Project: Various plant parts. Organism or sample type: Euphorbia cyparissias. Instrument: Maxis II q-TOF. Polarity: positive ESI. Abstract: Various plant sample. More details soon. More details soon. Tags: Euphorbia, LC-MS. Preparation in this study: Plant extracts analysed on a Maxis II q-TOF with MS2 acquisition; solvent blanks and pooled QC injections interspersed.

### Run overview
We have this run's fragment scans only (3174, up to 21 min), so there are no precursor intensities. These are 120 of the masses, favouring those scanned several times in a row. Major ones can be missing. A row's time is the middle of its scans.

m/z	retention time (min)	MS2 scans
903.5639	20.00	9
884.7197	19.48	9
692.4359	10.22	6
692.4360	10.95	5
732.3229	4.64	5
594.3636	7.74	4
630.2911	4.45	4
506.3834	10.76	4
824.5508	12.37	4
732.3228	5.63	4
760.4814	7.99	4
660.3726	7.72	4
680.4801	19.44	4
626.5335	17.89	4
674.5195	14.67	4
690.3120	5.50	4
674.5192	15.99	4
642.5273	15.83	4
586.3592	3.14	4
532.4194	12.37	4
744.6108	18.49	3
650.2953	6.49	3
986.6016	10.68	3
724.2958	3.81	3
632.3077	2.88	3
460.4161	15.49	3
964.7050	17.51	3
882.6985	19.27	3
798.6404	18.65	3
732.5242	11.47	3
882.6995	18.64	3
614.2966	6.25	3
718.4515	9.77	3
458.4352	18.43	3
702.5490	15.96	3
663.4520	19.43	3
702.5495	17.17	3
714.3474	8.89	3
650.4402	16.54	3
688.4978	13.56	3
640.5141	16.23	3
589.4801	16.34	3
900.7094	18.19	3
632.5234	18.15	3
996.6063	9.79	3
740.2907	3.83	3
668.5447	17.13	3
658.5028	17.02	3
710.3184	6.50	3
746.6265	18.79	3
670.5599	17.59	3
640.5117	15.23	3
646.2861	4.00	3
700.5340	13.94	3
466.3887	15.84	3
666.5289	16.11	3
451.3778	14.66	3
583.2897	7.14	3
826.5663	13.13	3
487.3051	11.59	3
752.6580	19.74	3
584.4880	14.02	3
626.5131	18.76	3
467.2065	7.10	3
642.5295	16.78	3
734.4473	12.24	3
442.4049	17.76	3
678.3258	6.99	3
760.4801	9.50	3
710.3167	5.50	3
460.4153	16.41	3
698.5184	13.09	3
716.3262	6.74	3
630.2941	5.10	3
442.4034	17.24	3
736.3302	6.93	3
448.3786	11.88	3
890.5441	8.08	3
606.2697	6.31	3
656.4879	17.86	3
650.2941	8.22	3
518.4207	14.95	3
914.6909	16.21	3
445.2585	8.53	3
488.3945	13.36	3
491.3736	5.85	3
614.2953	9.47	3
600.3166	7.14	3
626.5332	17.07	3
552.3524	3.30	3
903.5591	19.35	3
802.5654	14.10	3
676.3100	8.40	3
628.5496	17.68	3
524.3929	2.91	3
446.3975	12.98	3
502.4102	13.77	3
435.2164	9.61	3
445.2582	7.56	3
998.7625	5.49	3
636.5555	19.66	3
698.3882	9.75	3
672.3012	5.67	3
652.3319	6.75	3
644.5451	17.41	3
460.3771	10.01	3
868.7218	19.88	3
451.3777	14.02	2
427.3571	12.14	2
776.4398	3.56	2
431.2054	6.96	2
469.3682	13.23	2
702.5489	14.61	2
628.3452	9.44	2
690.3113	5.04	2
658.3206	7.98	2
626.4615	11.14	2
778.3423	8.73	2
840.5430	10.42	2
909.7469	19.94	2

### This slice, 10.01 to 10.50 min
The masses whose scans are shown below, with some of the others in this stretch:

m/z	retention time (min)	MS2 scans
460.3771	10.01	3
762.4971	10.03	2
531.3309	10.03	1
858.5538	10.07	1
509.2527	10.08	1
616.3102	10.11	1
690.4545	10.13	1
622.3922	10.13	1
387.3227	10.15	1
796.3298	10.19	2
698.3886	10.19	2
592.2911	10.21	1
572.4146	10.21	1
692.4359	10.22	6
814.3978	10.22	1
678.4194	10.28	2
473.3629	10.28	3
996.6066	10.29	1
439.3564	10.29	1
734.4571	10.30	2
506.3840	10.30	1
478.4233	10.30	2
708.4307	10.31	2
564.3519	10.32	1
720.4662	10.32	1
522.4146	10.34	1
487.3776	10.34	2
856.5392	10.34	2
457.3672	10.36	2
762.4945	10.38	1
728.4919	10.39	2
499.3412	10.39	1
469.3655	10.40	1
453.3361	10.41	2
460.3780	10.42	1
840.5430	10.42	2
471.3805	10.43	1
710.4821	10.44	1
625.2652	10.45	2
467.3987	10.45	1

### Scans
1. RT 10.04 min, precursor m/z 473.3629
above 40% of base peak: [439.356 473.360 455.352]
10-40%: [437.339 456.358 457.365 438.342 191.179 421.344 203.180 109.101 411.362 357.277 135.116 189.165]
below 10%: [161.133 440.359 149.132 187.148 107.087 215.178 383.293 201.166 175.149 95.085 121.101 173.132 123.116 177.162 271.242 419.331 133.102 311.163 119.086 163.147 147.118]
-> C30H49O4+; most likely C30H48O4 as [M+H]+. No structure assigned. A better scan would help confirm this.
Assigned peaks:
  473.360 = C30H49O4+ precursor
  455.352 = C30H47O3+ (H2O lost)
  437.339 = C30H45O2+ (2 H2O lost)
  419.331 = C30H43O+ (3 H2O lost)
  411.362 = C29H47O+ (CH2O3 lost)
  383.293 = C26H39O2+ (C4H10O2 lost)
  357.277 = C24H37O2+
  271.242 = C20H31+
  215.178 = C16H23+
  203.180 = C15H23+
  191.179 = C14H23+
  189.165 = C14H21+
  187.148 = C14H19+
  177.162 = C13H21+
  175.149 = C13H19+
  173.132 = C13H17+
  163.147 = C12H19+
  161.133 = C12H17+
  149.132 = C11H17+
  147.118 = C11H15+
  135.116 = C10H15+
  123.116 = C9H15+
  119.086 = C9H11+
  109.101 = C8H13+
  107.087 = C8H11+
  95.085 = C7H11+

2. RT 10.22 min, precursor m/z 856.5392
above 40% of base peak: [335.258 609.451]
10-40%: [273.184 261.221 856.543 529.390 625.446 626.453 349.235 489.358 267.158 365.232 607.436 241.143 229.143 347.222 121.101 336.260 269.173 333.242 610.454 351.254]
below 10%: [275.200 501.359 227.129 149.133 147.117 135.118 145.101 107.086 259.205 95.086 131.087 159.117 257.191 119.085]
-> Low-mass fragments fit 135.118 C10H15+, 107.086 C8H11+.

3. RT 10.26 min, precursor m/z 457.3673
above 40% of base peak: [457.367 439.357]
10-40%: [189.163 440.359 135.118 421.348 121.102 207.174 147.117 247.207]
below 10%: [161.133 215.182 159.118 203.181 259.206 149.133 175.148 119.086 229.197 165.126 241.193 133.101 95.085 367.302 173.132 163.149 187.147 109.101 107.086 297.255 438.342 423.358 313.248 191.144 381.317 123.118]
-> Ion formula C30H49O3+; adduct and structure open.
Assigned peaks:
  457.367 = C30H49O3+ precursor
  439.357 = C30H47O2+ (H2O lost)
  421.348 = C30H45O+ (2 H2O lost)
  381.317 = C27H41O+ (C3H8O2 lost)
  367.302 = C26H39O+ (C4H10O2 lost)
  297.255 = C22H33+
  259.206 = C18H27O+
  247.207 = C17H27O+
  241.193 = C18H25+
  229.197 = C17H25+
  207.174 = C14H23O+
  203.181 = C15H23+
  191.144 = C13H19O+
  189.163 = C14H21+
  187.147 = C14H19+
  175.148 = C13H19+
  173.132 = C13H17+
  165.126 = C11H17O+
  163.149 = C12H19+
  161.133 = C12H17+
  159.118 = C12H15+
  149.133 = C11H17+
  147.117 = C11H15+
  135.118 = C10H15+
  123.118 = C9H15+
  119.086 = C9H11+
  109.101 = C8H13+
  107.086 = C8H11+
  95.085 = C7H11+

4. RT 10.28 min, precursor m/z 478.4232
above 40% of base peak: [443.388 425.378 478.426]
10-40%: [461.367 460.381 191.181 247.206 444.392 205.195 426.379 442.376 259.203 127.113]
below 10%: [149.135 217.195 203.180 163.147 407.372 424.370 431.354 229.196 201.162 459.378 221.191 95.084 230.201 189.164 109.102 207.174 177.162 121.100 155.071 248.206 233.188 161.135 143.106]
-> Tentatively Cabraleadiol, CC(C)(O)C1CCC(C)(C2CCC3(C)C2CCC2C4(C)CCC(O)C(C)(C)C4CCC23C)O1 or a related isomer (C30H52O3, [M+NH4]+).
Candidates for C30H52O3 [M+NH4]+, with the chance of each:
  Cabraleadiol, CC(C)(O)C1CCC(C)(C2CCC3(C)C2CCC2C4(C)CCC(O)C(C)(C)C4CCC23C)O1 (14%)
  C=C(CCC(O)C(C)(C)O)C1CCC2(C)C1CCC1C3(C)CCC(O)C(C)(C)C3CCC12C (4%)
  Protopanaxadiol, CC(C)=CCCC(C)(O)C1CCC2(C)C1C(O)CC1C3(C)CCC(O)C(C)(C)C3CCC12C (3%)
  not listed (79%)
Assigned peaks:
  478.426 = C30H56NO3+ precursor
  443.388 = C30H51O2+ (H2O + NH3 lost)
  425.378 = C30H49O+ (2 H2O + NH3 lost)
  259.203 = C18H27O+
  247.206 = C17H27O+
  233.188 = C16H25O+
  229.196 = C17H25+
  221.191 = C15H25O+
  217.195 = C16H25+
  207.174 = C14H23O+
  205.195 = C15H25+
  203.180 = C15H23+
  201.162 = C15H21+
  191.181 = C14H23+
  189.164 = C14H21+
  177.162 = C13H21+
  163.147 = C12H19+
  155.071 = C8H11O3+
  127.113 = C8H15O+
  109.102 = C8H13+
  95.084 = C7H11+

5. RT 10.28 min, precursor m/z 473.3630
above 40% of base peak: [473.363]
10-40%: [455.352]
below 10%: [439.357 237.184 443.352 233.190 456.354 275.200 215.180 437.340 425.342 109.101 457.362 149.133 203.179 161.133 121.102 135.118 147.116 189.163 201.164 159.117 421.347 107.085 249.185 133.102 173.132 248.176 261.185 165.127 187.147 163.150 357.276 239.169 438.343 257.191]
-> Ion formula C30H49O4+; adduct and structure open. A better scan would help confirm this.
Assigned peaks:
  473.363 = C30H49O4+ precursor
  455.352 = C30H47O3+ (H2O lost)
  443.352 = C29H47O3+ (CH2O lost)
  437.340 = C30H45O2+ (2 H2O lost)
  425.342 = C29H45O2+ (CH4O2 lost)
  357.276 = C24H37O2+
  275.200 = C18H27O2+
  261.185 = C17H25O2+
  257.191 = C18H25O+
  249.185 = C16H25O2+
  237.184 = C15H25O2+
  233.190 = C16H25O+
  215.180 = C16H23+
  203.179 = C15H23+
  201.164 = C15H21+
  189.163 = C14H21+
  187.147 = C14H19+
  173.132 = C13H17+
  165.127 = C11H17O+
  163.150 = C12H19+
  161.133 = C12H17+
  159.117 = C12H15+
  149.133 = C11H17+
  147.116 = C11H15+
  135.118 = C10H15+
  109.101 = C8H13+
  107.085 = C8H11+

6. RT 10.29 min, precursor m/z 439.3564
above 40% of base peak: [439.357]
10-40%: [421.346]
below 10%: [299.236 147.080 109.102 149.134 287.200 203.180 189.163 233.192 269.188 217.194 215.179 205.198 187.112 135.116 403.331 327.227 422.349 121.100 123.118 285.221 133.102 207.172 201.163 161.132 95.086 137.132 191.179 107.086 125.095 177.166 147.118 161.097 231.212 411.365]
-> Ion formula C30H47O2+; adduct and structure open.
Assigned peaks:
  439.357 = C30H47O2+ precursor
  421.346 = C30H45O+ (H2O lost)
  411.365 = C29H47O+ (CO lost)
  403.331 = C30H43+ (2 H2O lost)
  327.227 = C22H31O2+
  299.236 = C21H31O+
  287.200 = C19H27O2+
  285.221 = C20H29O+
  269.188 = C19H25O+
  231.212 = C17H27+
  217.194 = C16H25+
  215.179 = C16H23+
  207.172 = C14H23O+
  203.180 = C15H23+
  201.163 = C15H21+
  191.179 = C14H23+
  189.163 = C14H21+
  187.112 = C13H15O+
  161.132 = C12H17+
  161.097 = C11H13O+
  149.134 = C11H17+
  147.118 = C11H15+
  147.080 = C10H11O+
  137.132 = C10H17+
  135.116 = C10H15+
  125.095 = C8H13O+
  123.118 = C9H15+
  109.102 = C8H13+
  107.086 = C8H11+
  95.086 = C7H11+

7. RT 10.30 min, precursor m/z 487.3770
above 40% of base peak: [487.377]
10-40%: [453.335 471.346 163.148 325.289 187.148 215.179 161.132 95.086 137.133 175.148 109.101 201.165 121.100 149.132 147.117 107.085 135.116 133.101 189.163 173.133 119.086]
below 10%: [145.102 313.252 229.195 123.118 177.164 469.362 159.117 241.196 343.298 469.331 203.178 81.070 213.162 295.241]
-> Ion formula C31H51O4+; adduct and structure open.
Assigned peaks:
  487.377 = C31H51O4+ precursor
  471.346 = C30H47O4+ (CH4 lost)
  469.362 = C31H49O3+ (H2O lost)
  453.335 = C30H45O3+
  343.298 = C24H39O+
  325.289 = C24H37+
  313.252 = C22H33O+
  295.241 = C22H31+
  241.196 = C18H25+
  229.195 = C17H25+
  215.179 = C16H23+
  213.162 = C16H21+
  203.178 = C15H23+
  201.165 = C15H21+
  189.163 = C14H21+
  187.148 = C14H19+
  177.164 = C13H21+
  175.148 = C13H19+
  173.133 = C13H17+
  163.148 = C12H19+
  161.132 = C12H17+
  159.117 = C12H15+
  149.132 = C11H17+
  147.117 = C11H15+
  145.102 = C11H13+
  137.133 = C10H17+
  135.116 = C10H15+
  123.118 = C9H15+
  119.086 = C9H11+
  109.101 = C8H13+
  107.085 = C8H11+
  95.086 = C7H11+
  81.070 = C6H9+

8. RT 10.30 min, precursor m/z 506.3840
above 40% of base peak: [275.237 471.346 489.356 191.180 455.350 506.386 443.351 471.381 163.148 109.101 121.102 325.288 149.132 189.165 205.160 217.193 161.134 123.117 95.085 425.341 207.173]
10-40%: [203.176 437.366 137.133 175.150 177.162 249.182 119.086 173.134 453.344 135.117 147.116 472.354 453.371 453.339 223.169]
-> Tentative composition C30H52NO5+.
Assigned peaks:
  506.386 = C30H52NO5+ precursor
  489.356 = C30H49O5+ (NH3 lost)
  471.346 = C30H47O4+ (H2O + NH3 lost)
  453.339 = C30H45O3+ (2 H2O + NH3 lost)
  443.351 = C29H47O3+ (CH5NO2 lost)
  425.341 = C29H45O2+
  325.288 = C24H37+
  275.237 = C19H31O+
  249.182 = C16H25O2+
  223.169 = C14H23O2+
  217.193 = C16H25+
  207.173 = C14H23O+
  205.160 = C14H21O+
  191.180 = C14H23+
  189.165 = C14H21+
  177.162 = C13H21+
  175.150 = C13H19+
  173.134 = C13H17+
  163.148 = C12H19+
  161.134 = C12H17+
  149.132 = C11H17+
  147.116 = C11H15+
  137.133 = C10H17+
  135.117 = C10H15+
  123.117 = C9H15+
  119.086 = C9H11+
  109.101 = C8H13+
  95.085 = C7H11+

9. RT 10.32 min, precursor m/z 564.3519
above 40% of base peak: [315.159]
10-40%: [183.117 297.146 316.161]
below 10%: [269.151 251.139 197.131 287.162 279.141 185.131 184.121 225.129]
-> Tentative composition C31H50NO8+.
Assigned peaks:
  315.159 = C19H23O4+
  297.146 = C19H21O3+
  287.162 = C18H23O3+
  269.151 = C18H21O2+
  197.131 = C15H17+
  185.131 = C14H17+
  183.117 = C14H15+

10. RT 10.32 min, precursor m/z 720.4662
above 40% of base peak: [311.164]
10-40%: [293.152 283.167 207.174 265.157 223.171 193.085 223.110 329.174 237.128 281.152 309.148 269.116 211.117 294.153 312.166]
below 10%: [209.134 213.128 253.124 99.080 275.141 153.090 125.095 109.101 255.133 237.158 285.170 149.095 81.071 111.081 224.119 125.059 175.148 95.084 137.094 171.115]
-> Low-mass fragments fit 81.071 C6H9+. Candidate ion formulas, none certain: C40H66NO10+ 0.18.

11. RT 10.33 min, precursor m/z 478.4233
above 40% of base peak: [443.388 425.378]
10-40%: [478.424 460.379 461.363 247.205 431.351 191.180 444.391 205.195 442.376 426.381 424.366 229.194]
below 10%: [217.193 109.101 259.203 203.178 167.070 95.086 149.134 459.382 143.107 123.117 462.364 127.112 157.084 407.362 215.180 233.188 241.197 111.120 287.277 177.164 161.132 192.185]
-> C30H56NO3+; most likely C30H52O3 as [M+NH4]+. No structure assigned.
Candidates for C30H52O3 [M+NH4]+, with the chance of each:
  Cabraleadiol, CC(C)(O)C1CCC(C)(C2CCC3(C)C2CCC2C4(C)CCC(O)C(C)(C)C4CCC23C)O1 (13%)
  C=C(CCC(O)C(C)(C)O)C1CCC2(C)C1CCC1C3(C)CCC(O)C(C)(C)C3CCC12C (4%)
  Protopanaxadiol, CC(C)=CCCC(C)(O)C1CCC2(C)C1C(O)CC1C3(C)CCC(O)C(C)(C)C3CCC12C (3%)
  not listed (80%)
Assigned peaks:
  478.424 = C30H56NO3+ precursor
  443.388 = C30H51O2+ (H2O + NH3 lost)
  425.378 = C30H49O+ (2 H2O + NH3 lost)
  407.362 = C30H47+
  259.203 = C18H27O+
  247.205 = C17H27O+
  241.197 = C18H25+
  233.188 = C16H25O+
  229.194 = C17H25+
  217.193 = C16H25+
  215.180 = C16H23+
  205.195 = C15H25+
  203.178 = C15H23+
  191.180 = C14H23+
  167.070 = C9H11O3+
  157.084 = C8H13O3+
  143.107 = C8H15O2+
  127.112 = C8H15O+
  123.117 = C9H15+
  109.101 = C8H13+
  95.086 = C7H11+

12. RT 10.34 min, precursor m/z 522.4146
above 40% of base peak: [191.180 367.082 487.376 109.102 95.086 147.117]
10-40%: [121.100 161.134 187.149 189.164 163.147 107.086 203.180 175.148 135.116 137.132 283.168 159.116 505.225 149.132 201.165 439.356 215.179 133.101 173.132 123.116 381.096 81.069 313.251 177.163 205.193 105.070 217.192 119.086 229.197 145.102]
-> C31H56NO5+; most likely C31H52O5 as [M+NH4]+. No structure assigned.
Assigned peaks:
  487.376 = C31H51O4+ (H2O + NH3 lost)
  439.356 = C30H47O2+
  283.168 = C19H23O2+
  229.197 = C17H25+
  217.192 = C16H25+
  215.179 = C16H23+
  205.193 = C15H25+
  203.180 = C15H23+
  201.165 = C15H21+
  191.180 = C14H23+
  189.164 = C14H21+
  187.149 = C14H19+
  177.163 = C13H21+
  175.148 = C13H19+
  173.132 = C13H17+
  163.147 = C12H19+
  161.134 = C12H17+
  159.116 = C12H15+
  149.132 = C11H17+
  147.117 = C11H15+
  145.102 = C11H13+
  137.132 = C10H17+
  135.116 = C10H15+
  123.116 = C9H15+
  119.086 = C9H11+
  109.102 = C8H13+
  107.086 = C8H11+
  105.070 = C8H9+
  95.086 = C7H11+
  81.069 = C6H9+

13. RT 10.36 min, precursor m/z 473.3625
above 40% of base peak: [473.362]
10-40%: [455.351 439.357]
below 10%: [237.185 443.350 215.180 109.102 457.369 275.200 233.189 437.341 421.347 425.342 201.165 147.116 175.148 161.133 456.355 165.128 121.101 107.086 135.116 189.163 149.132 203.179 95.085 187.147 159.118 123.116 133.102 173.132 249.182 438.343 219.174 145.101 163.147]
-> Ion formula C30H49O4+; adduct and structure open. A better scan would help confirm this.
Assigned peaks:
  473.362 = C30H49O4+ precursor
  455.351 = C30H47O3+ (H2O lost)
  443.350 = C29H47O3+ (CH2O lost)
  437.341 = C30H45O2+ (2 H2O lost)
  425.342 = C29H45O2+ (CH4O2 lost)
  275.200 = C18H27O2+
  249.182 = C16H25O2+
  237.185 = C15H25O2+
  233.189 = C16H25O+
  219.174 = C15H23O+
  215.180 = C16H23+
  203.179 = C15H23+
  201.165 = C15H21+
  189.163 = C14H21+
  187.147 = C14H19+
  175.148 = C13H19+
  173.132 = C13H17+
  165.128 = C11H17O+
  163.147 = C12H19+
  161.133 = C12H17+
  159.118 = C12H15+
  149.132 = C11H17+
  147.116 = C11H15+
  145.101 = C11H13+
  135.116 = C10H15+
  123.116 = C9H15+
  109.102 = C8H13+
  107.086 = C8H11+
  95.085 = C7H11+

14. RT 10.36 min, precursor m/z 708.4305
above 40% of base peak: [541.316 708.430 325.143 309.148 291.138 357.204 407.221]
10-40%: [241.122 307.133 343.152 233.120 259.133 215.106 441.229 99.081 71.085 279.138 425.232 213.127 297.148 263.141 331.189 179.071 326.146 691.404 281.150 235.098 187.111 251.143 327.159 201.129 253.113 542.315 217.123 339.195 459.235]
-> Neutral losses: NH3 to 691.404. Low-mass fragments fit 71.085 C5H11+.

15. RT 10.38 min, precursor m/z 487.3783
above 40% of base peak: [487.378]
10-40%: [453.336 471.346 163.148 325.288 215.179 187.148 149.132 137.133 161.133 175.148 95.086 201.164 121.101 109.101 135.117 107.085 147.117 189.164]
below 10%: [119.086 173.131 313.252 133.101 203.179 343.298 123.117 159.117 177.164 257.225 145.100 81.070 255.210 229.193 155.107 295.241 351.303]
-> Appears at about the same time as scan 12, and together they fit one molecule, C31H52O5, as [M+NH4]+ there and [M+H-H2O]+ here. So this ion is probably C31H51O4+.
Assigned peaks:
  487.378 = C31H51O4+ precursor
  471.346 = C30H47O4+ (CH4 lost)
  453.336 = C30H45O3+
  351.303 = C26H39+
  343.298 = C24H39O+
  325.288 = C24H37+
  313.252 = C22H33O+
  295.241 = C22H31+
  257.225 = C19H29+
  255.210 = C19H27+
  229.193 = C17H25+
  215.179 = C16H23+
  203.179 = C15H23+
  201.164 = C15H21+
  189.164 = C14H21+
  187.148 = C14H19+
  177.164 = C13H21+
  175.148 = C13H19+
  173.131 = C13H17+
  163.148 = C12H19+
  161.133 = C12H17+
  159.117 = C12H15+
  155.107 = C9H15O2+
  149.132 = C11H17+
  147.117 = C11H15+
  145.100 = C11H13+
  137.133 = C10H17+
  135.117 = C10H15+
  123.117 = C9H15+
  119.086 = C9H11+
  109.101 = C8H13+
  107.085 = C8H11+
  95.086 = C7H11+
  81.070 = C6H9+

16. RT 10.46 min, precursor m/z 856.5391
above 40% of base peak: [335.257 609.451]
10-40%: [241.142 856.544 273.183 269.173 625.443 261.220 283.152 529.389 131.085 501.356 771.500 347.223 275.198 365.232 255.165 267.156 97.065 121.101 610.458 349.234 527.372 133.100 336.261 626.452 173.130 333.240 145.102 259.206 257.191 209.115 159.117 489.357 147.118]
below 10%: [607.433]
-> No confident match or formula.

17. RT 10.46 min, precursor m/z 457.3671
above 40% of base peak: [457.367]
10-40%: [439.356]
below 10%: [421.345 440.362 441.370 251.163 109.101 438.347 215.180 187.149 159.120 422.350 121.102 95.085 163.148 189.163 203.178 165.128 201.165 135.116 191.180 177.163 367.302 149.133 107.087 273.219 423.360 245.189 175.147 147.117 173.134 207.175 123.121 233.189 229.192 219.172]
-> C30H49O3+; most likely C30H48O3 as [M+H]+. No structure assigned.
Assigned peaks:
  457.367 = C30H49O3+ precursor
  439.356 = C30H47O2+ (H2O lost)
  421.345 = C30H45O+ (2 H2O lost)
  367.302 = C26H39O+ (C4H10O2 lost)
  273.219 = C19H29O+
  251.163 = C15H23O3+
  245.189 = C17H25O+
  233.189 = C16H25O+
  229.192 = C17H25+
  219.172 = C15H23O+
  215.180 = C16H23+
  207.175 = C14H23O+
  203.178 = C15H23+
  201.165 = C15H21+
  191.180 = C14H23+
  189.163 = C14H21+
  187.149 = C14H19+
  177.163 = C13H21+
  175.147 = C13H19+
  173.134 = C13H17+
  165.128 = C11H17O+
  163.148 = C12H19+
  149.133 = C11H17+
  147.117 = C11H15+
  135.116 = C10H15+
  109.101 = C8H13+
  107.087 = C8H11+
  95.085 = C7H11+

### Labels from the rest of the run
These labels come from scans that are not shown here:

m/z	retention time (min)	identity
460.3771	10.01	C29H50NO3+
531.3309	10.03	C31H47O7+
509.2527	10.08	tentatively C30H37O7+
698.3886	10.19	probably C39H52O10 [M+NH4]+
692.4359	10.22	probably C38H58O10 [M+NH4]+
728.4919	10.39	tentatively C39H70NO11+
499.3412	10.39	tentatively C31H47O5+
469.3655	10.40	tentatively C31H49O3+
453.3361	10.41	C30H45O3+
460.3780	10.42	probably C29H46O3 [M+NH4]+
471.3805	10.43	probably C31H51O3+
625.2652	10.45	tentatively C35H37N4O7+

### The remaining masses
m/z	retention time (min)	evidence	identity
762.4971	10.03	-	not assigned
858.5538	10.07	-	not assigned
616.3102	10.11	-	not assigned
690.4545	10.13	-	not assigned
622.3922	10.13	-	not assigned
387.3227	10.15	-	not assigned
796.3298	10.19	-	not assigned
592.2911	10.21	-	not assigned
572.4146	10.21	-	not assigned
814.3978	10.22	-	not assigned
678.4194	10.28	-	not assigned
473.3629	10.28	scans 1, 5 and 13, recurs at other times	probably C30H48O4 [M+H]+ (perhaps background, or a peak's tail)
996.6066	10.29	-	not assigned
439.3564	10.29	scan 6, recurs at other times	C30H47O2+ (perhaps background, or a peak's tail)
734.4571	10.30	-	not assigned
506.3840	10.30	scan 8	tentatively C30H52NO5+
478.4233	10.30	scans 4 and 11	tentatively Cabraleadiol or an isomer, C30H52O3 [M+NH4]+
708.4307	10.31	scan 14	not assigned
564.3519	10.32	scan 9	tentatively C31H50NO8+
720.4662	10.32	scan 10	not assigned
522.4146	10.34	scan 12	probably C31H52O5 [M+NH4]+
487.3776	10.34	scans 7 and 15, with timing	probably [M+H-H2O]+ of the molecule that gives 522.4146 (C31H52O5)
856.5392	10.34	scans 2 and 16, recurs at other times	not assigned (perhaps background, or a peak's tail)
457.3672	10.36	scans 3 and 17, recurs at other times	probably C30H48O3 [M+H]+ (perhaps background, or a peak's tail)
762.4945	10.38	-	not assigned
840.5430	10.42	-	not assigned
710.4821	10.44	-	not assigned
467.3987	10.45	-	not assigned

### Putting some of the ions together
- At 10.34 min, 2 masses probably come from one molecule, C31H52O5: 522.4146 [M+NH4]+ and 487.3776 [M+H-H2O]+.